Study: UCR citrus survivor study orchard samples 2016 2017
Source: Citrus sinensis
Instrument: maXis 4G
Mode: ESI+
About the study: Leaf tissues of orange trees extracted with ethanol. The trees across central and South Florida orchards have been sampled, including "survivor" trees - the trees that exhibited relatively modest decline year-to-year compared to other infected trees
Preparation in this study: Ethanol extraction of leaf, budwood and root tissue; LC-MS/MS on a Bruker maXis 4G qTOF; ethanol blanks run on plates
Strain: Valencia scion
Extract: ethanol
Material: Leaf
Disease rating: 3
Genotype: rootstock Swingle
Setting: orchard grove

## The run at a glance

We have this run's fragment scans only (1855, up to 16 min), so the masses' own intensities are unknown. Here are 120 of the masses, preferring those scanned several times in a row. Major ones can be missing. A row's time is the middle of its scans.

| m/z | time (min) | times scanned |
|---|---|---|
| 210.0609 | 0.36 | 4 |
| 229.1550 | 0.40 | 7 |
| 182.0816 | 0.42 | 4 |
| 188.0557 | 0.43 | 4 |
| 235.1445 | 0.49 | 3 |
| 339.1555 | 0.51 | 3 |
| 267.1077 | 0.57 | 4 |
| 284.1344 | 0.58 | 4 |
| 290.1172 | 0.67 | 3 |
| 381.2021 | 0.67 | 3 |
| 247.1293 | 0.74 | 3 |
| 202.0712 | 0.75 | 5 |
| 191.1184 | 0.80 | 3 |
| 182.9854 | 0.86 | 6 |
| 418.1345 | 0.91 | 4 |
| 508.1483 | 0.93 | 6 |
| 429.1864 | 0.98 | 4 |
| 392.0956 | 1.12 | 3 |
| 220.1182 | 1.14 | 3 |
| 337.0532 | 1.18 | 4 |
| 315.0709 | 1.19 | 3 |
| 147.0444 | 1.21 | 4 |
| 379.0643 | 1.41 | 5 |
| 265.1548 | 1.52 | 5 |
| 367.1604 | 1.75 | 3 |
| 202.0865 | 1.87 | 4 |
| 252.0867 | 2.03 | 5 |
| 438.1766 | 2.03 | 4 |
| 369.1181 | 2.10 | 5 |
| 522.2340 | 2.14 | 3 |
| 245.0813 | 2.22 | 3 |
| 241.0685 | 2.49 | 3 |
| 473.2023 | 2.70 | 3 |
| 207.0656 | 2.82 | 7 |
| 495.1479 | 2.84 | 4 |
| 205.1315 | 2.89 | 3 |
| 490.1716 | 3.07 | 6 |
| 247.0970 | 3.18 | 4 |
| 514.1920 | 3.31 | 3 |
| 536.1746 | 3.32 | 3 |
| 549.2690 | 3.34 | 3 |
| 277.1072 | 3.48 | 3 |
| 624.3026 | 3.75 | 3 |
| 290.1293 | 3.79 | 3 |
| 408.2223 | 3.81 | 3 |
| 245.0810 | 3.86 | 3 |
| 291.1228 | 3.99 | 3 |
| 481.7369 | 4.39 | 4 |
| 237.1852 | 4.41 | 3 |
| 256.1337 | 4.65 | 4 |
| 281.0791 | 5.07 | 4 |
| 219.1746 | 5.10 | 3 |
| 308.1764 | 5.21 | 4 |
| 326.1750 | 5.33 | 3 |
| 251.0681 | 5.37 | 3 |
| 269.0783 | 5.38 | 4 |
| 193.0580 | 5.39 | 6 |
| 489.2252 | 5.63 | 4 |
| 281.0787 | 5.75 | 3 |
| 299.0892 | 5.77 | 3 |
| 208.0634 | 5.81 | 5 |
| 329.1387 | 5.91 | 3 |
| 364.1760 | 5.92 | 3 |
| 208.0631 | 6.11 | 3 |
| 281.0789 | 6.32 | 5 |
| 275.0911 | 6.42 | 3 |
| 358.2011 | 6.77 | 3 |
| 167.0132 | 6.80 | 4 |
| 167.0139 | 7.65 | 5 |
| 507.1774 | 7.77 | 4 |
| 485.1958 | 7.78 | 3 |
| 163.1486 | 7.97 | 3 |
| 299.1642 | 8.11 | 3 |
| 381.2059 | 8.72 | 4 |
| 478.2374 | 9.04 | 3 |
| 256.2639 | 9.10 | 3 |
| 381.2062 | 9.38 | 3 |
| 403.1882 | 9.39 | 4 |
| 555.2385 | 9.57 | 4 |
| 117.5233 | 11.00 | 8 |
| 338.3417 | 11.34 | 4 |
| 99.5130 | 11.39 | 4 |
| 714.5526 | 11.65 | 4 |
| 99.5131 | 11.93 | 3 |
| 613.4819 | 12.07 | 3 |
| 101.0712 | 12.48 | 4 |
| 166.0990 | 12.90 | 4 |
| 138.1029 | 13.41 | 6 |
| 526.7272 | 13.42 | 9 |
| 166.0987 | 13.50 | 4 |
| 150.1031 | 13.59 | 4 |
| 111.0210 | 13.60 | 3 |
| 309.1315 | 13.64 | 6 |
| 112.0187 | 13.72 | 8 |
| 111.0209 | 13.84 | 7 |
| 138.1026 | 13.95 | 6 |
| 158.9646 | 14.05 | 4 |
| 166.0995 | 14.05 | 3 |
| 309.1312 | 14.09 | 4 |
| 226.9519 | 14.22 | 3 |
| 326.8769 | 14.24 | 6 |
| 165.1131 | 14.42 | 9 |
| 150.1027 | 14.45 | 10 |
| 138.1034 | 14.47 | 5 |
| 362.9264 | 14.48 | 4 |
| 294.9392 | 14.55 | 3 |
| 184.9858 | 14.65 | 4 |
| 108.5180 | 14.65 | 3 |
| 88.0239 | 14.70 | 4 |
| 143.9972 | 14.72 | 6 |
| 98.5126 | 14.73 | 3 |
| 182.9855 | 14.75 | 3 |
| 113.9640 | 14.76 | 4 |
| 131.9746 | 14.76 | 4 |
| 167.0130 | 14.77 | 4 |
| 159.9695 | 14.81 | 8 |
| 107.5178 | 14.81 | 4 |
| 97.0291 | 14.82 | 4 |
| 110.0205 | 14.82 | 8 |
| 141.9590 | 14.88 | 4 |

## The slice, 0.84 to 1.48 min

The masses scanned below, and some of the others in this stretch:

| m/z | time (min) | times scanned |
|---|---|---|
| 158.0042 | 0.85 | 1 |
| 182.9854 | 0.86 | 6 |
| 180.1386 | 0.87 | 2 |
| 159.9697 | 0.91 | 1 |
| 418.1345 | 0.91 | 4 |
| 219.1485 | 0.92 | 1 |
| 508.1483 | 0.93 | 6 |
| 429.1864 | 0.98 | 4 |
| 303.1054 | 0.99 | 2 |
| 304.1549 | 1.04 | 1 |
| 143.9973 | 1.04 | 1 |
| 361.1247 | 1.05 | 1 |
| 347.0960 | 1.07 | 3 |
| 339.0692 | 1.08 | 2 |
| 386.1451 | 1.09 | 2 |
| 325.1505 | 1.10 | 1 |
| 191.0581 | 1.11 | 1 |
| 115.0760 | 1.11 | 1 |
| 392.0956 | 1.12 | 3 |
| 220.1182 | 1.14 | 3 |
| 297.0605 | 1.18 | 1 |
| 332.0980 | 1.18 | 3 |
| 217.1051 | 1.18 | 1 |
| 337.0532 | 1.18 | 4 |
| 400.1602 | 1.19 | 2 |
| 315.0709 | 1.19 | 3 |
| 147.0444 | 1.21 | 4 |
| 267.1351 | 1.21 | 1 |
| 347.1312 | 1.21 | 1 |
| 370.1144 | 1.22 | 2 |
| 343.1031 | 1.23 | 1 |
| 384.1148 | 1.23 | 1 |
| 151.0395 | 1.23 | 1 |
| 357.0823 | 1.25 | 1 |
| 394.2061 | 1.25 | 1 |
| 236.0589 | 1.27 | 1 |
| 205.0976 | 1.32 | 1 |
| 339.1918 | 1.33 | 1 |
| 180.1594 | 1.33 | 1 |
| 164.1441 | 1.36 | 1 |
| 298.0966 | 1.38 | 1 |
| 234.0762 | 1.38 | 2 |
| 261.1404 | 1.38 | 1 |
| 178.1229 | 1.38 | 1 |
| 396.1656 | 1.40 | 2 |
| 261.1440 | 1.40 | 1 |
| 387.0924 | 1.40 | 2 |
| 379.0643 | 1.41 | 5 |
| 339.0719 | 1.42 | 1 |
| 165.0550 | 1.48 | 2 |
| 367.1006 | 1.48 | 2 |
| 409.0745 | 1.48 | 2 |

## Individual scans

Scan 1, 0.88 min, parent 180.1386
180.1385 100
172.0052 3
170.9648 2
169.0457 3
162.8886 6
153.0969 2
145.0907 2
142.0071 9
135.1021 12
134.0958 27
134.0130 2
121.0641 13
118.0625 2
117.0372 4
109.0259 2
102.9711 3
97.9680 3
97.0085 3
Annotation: Composition C11H18NO+; not identified further. Estimated probability 0.95.
Peaks: 121.0641 C8H9O+ (loss of C3H9N); 134.0958 C9H12N+ (loss of C2H6O); 180.1385 C11H18NO+ precursor

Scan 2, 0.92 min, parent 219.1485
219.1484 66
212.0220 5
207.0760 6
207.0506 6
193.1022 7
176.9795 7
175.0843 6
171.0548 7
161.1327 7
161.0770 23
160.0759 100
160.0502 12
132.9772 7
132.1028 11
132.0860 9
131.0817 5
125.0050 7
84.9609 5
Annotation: Composition C13H19N2O+; not identified further. A better scan would help confirm this. Estimated probability 0.96.
Peaks: 160.0759 C10H10NO+ (loss of C3H9N); 161.1327 C12H17+ (loss of CH2N2O); 219.1484 C13H19N2O+ precursor

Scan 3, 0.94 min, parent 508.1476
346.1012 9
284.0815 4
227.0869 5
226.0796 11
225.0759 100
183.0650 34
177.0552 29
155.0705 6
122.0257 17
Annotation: Composition C20H30NO12S+; not identified further. Estimated probability 0.99.
Peaks: 155.0705 C8H11O3+; 177.0552 C10H9O3+; 183.0650 C9H11O4+; 225.0759 C11H13O5+; 227.0869 C18H11+; 284.0815 C9H18NO7S+

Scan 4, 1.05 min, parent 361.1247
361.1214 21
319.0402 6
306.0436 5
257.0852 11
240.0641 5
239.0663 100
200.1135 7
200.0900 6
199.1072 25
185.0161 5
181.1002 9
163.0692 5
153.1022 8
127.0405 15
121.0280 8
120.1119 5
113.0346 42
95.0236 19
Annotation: Low-mass fragments fit 113.0346 C4H5N2O2+, 95.0236 C4H3N2O+. No formula scored well. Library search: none.

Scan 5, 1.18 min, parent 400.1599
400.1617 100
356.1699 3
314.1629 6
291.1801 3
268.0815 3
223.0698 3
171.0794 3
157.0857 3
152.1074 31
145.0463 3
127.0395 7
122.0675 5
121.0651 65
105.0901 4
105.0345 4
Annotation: C18H26NO9+; most likely C18H25NO9 as [M+H]+. No structure assigned. Estimated probability 0.93. Class: Organooxygen compounds.
Peaks: 105.0345 C7H5O+; 121.0651 C8H9O+; 127.0395 C6H7O3+; 152.1074 C9H14NO+; 157.0857 C8H13O3+; 268.0815 C12H14NO6+; 356.1699 C17H26NO7+ (loss of CO2); 400.1617 C18H26NO9+ precursor
Ranked candidates for C18H25NO9 [M+H]+: CNCCc1ccc(OC2OC(COC(=O)CC(=O)O)C(O)C(O)C2O)cc1 (in silico): 0.22; something else: 0.78

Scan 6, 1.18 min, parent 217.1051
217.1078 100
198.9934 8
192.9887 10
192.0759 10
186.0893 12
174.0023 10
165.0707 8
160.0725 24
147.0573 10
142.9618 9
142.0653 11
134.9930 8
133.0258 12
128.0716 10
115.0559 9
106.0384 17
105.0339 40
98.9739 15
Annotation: No formula scored well. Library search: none.

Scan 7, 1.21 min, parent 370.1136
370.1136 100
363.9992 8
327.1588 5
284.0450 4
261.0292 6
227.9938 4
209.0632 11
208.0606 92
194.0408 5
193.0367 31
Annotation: Tentative composition C16H20NO9+. A better scan would help confirm this. Estimated probability 0.82.
Peaks: 193.0367 C9H7NO4+•; 208.0606 C10H10NO4+; 370.1136 C16H20NO9+ precursor

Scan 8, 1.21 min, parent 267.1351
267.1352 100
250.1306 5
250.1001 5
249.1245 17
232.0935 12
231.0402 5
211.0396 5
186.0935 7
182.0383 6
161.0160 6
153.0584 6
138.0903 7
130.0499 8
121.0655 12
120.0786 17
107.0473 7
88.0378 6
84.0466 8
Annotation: Composition C13H19N2O4+; not identified further. A better scan would help confirm this.

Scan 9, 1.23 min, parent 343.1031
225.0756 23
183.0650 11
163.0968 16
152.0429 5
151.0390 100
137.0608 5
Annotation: Tentative composition C15H19O9+. Estimated probability 0.60.
Peaks: 137.0608 C8H9O2+; 151.0390 C8H7O3+; 163.0968 C7H15O4+; 183.0650 C9H11O4+; 225.0756 C11H13O5+

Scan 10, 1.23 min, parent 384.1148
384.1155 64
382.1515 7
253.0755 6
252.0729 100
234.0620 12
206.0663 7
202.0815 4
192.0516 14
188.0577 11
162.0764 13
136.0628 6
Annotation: Level 3: C14H17N5O8 | [M+H]+ | S-N6-succinyladenosine or isomer | O=C(O)CC(Nc1ncnc2c1ncn2C1OC(CO)C(O)C1O)C(=O)O.
Peaks: 136.0628 C5H6N5+; 162.0764 C6H12NO4+; 188.0577 C8H6N5O+; 206.0663 C7H12NO6+; 252.0729 C9H10N5O4+; 384.1155 C14H18N5O8+ precursor

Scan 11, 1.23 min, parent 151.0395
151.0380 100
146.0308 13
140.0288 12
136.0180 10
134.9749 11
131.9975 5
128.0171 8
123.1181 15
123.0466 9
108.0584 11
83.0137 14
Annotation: Tentative composition C8H7O3+.

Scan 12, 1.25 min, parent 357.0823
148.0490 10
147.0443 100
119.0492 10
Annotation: C15H17O10+; most likely C15H16O10 as [M+H]+. No structure assigned. Another ion of the same compound would help confirm this. Estimated probability 0.72.
Peaks: 119.0492 C8H7O+; 147.0443 C9H7O2+

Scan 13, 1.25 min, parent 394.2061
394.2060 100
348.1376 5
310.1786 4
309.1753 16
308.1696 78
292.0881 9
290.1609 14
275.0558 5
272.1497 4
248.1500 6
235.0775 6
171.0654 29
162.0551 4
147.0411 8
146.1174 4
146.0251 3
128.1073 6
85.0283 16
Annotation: Low-mass fragments fit 128.1073 C7H14NO+, 85.0283 C4H5O2+. No formula scored well. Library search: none.

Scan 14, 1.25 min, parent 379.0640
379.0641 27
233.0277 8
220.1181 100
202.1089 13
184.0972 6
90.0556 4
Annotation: Tentative composition C15H16NaO10+. A better scan would help confirm this. Much of the strong signal is not assigned to this ion.

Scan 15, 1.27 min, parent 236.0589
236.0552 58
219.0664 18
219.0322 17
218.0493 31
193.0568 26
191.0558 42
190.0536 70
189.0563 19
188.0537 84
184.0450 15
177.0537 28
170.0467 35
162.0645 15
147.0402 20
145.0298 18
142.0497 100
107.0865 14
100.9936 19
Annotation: Precursor loses NH3 to 219.0322, H2O to 218.0493, CH2O2 to 190.0536. Low-mass fragments fit 142.0497 C6H8NO3+, 107.0865 C8H11+. No formula scored well. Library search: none.

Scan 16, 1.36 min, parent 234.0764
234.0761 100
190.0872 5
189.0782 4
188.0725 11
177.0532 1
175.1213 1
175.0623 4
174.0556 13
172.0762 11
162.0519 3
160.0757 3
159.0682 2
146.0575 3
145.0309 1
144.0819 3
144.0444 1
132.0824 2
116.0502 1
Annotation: C12H12NO4+; most likely C12H11NO4 as [M+H]+. No structure assigned. Estimated probability 0.94.
Peaks: 116.0502 C8H6N+; 144.0444 C9H6NO+ (loss of C3H6O3); 144.0819 C10H10N+ (loss of C2H2O4); 159.0682 C10H9NO+•; 160.0757 C10H10NO+ (loss of C2H2O3); 172.0762 C11H10NO+ (loss of CH2O3); 174.0556 C10H8NO2+ (loss of C2H4O2); 175.0623 C10H9NO2+•; 190.0872 C11H12NO2+ (loss of CO2); 234.0761 C12H12NO4+ precursor

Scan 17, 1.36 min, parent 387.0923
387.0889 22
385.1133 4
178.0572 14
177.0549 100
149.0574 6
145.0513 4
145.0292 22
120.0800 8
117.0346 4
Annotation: C16H19O11+; most likely C16H18O11 as [M+H]+. No structure assigned. A better scan would help confirm this. Estimated probability 0.92.
Peaks: 117.0346 C8H5O+; 145.0292 C9H5O2+; 177.0549 C10H9O3+; 387.0889 C16H19O11+ precursor
Ranked candidates for C16H18O11 [M+H]+: O-Feruloylgalactaric acid, COc1cc(C=CC(=O)OC(C(=O)O)C(O)C(O)C(O)C(=O)O)ccc1O: 0.26; something else: 0.74

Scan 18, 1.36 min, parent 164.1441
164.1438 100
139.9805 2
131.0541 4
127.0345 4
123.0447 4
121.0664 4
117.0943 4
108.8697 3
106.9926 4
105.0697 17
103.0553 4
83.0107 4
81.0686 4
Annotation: Tentative composition C11H18N+. A better scan would help confirm this.

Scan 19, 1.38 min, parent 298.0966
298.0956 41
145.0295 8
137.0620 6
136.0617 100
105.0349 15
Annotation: Likely 5'-methylthioadenosine, CSCC1OC(n2cnc3c(N)ncnc32)C(O)C1O (C11H15N5O3S, [M+H]+). Estimated probability 0.75.
Peaks: 136.0617 C5H6N5+ protonated adenine; 298.0956 C11H16N5O3S+ precursor
Ranked candidates for C11H15N5O3S [M+H]+: 5'-methylthioadenosine, CSCC1OC(n2cnc3c(N)ncnc32)C(O)C1O: 0.75; something else: 0.25

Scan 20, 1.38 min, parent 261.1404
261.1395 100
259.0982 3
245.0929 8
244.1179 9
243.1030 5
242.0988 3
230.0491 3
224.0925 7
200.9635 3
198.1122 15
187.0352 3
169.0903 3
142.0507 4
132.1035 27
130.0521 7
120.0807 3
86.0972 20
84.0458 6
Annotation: Low-mass fragments fit 120.0807 C8H10N+, 86.0972 C5H12N+. Commonly read as 86.0972 (leucine or isoleucine immonium), though other structures fit. No formula scored well. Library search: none.

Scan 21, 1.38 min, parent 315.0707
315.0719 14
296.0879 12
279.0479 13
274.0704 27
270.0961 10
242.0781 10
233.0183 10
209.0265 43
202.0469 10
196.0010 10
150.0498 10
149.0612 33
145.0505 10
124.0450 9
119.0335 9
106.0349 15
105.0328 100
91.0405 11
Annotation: Tentative composition C13H15O9+. A better scan would help confirm this.

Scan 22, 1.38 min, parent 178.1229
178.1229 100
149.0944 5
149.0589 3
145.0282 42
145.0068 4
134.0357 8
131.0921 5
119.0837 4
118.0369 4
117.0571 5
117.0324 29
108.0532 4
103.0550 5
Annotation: C11H16NO+; most likely C11H15NO as [M+H]+. No structure assigned.

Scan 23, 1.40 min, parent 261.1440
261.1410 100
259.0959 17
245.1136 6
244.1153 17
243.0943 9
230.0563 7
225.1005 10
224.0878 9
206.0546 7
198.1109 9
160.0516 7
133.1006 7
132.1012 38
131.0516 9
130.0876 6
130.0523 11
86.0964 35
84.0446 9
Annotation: Precursor loses C5H7NO3 to 132.1012. Low-mass fragments fit 133.1006 C10H13+, 86.0964 C5H12N+, 84.0446 C4H6NO+. Commonly read as 86.0964 (leucine or isoleucine immonium), 84.0446 (glutamate or glutamine fragment), though other structures fit. No formula scored well. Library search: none.

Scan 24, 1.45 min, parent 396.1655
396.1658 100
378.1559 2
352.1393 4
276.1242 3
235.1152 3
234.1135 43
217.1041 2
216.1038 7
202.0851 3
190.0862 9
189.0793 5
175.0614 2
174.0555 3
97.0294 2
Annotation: C19H26NO8+; most likely C19H25NO8 as [M+H]+. No structure assigned. Estimated probability 0.84.
Peaks: 97.0294 C5H5O2+; 174.0555 C10H8NO2+; 175.0614 C7H11O5+; 189.0793 C11H11NO2+•; 190.0862 C11H12NO2+; 234.1135 C13H16NO3+; 276.1242 C15H18NO4+; 352.1393 C17H22NO7+ (loss of C2H4O); 378.1559 C19H24NO7+ (loss of H2O); 396.1658 C19H26NO8+ precursor

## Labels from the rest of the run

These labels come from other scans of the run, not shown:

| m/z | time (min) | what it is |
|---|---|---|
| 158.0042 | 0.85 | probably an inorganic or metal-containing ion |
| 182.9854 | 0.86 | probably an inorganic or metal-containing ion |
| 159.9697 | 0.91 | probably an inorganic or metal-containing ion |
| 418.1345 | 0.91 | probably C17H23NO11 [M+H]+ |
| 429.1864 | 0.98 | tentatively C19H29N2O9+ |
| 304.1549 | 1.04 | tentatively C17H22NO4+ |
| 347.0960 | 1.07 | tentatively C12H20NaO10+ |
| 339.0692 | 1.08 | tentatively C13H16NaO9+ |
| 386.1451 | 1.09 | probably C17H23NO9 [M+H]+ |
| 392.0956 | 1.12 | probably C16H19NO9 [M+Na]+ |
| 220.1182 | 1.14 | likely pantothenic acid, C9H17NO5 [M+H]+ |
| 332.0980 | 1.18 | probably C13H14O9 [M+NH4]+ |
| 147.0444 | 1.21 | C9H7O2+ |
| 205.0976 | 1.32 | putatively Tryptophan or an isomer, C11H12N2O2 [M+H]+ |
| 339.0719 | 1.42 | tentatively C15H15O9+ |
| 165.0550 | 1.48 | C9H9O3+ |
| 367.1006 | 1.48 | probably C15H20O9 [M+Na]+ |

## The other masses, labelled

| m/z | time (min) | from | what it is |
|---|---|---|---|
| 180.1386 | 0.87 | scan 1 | C11H18NO+ |
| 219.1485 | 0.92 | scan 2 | probably C13H19N2O+ |
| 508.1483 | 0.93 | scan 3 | C20H30NO12S+ |
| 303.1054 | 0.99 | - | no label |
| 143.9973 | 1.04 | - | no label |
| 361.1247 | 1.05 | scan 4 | no label |
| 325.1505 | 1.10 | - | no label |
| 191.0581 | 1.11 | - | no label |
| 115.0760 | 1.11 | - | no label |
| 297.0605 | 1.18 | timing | probably [M+H-H2O]+ of the molecule that gives 332.0980 (C13H14O9) |
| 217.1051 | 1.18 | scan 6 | no label |
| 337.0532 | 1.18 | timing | probably [M+Na]+ of the molecule that gives 332.0980 (C13H14O9) |
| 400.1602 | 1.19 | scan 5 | probably C18H25NO9 [M+H]+ |
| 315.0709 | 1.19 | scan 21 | tentatively C13H15O9+ |
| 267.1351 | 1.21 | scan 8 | probably C13H19N2O4+ |
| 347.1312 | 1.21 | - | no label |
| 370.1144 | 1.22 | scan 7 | tentatively C16H20NO9+ |
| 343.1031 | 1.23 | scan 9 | tentatively C15H19O9+ |
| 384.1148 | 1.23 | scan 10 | tentatively S-N6-succinyladenosine or an isomer, C14H17N5O8 [M+H]+ |
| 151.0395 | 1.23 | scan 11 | tentatively C8H7O3+ |
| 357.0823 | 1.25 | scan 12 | probably C15H16O10 [M+H]+ |
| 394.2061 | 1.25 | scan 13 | no label |
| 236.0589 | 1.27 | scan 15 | no label |
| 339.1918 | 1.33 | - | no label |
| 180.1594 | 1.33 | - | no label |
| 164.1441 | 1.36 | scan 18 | tentatively C11H18N+ |
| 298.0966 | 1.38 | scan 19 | likely 5'-methylthioadenosine, C11H15N5O3S [M+H]+ |
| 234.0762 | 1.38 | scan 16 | probably C12H11NO4 [M+H]+ |
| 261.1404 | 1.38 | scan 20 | no label |
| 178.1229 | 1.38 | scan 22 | probably C11H15NO [M+H]+ |
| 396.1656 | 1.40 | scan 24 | probably C19H25NO8 [M+H]+ |
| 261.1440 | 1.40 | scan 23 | no label |
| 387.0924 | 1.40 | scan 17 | probably C16H18O11 [M+H]+ |
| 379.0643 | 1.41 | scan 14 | tentatively C15H16NaO10+ (the spectrum may be mixed) |
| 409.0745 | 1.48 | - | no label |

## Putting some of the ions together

- At 1.18 min, 3 masses probably come from one molecule, C13H14O9: 332.0980 [M+NH4]+, 337.0532 [M+Na]+ and 297.0605 [M+H-H2O]+.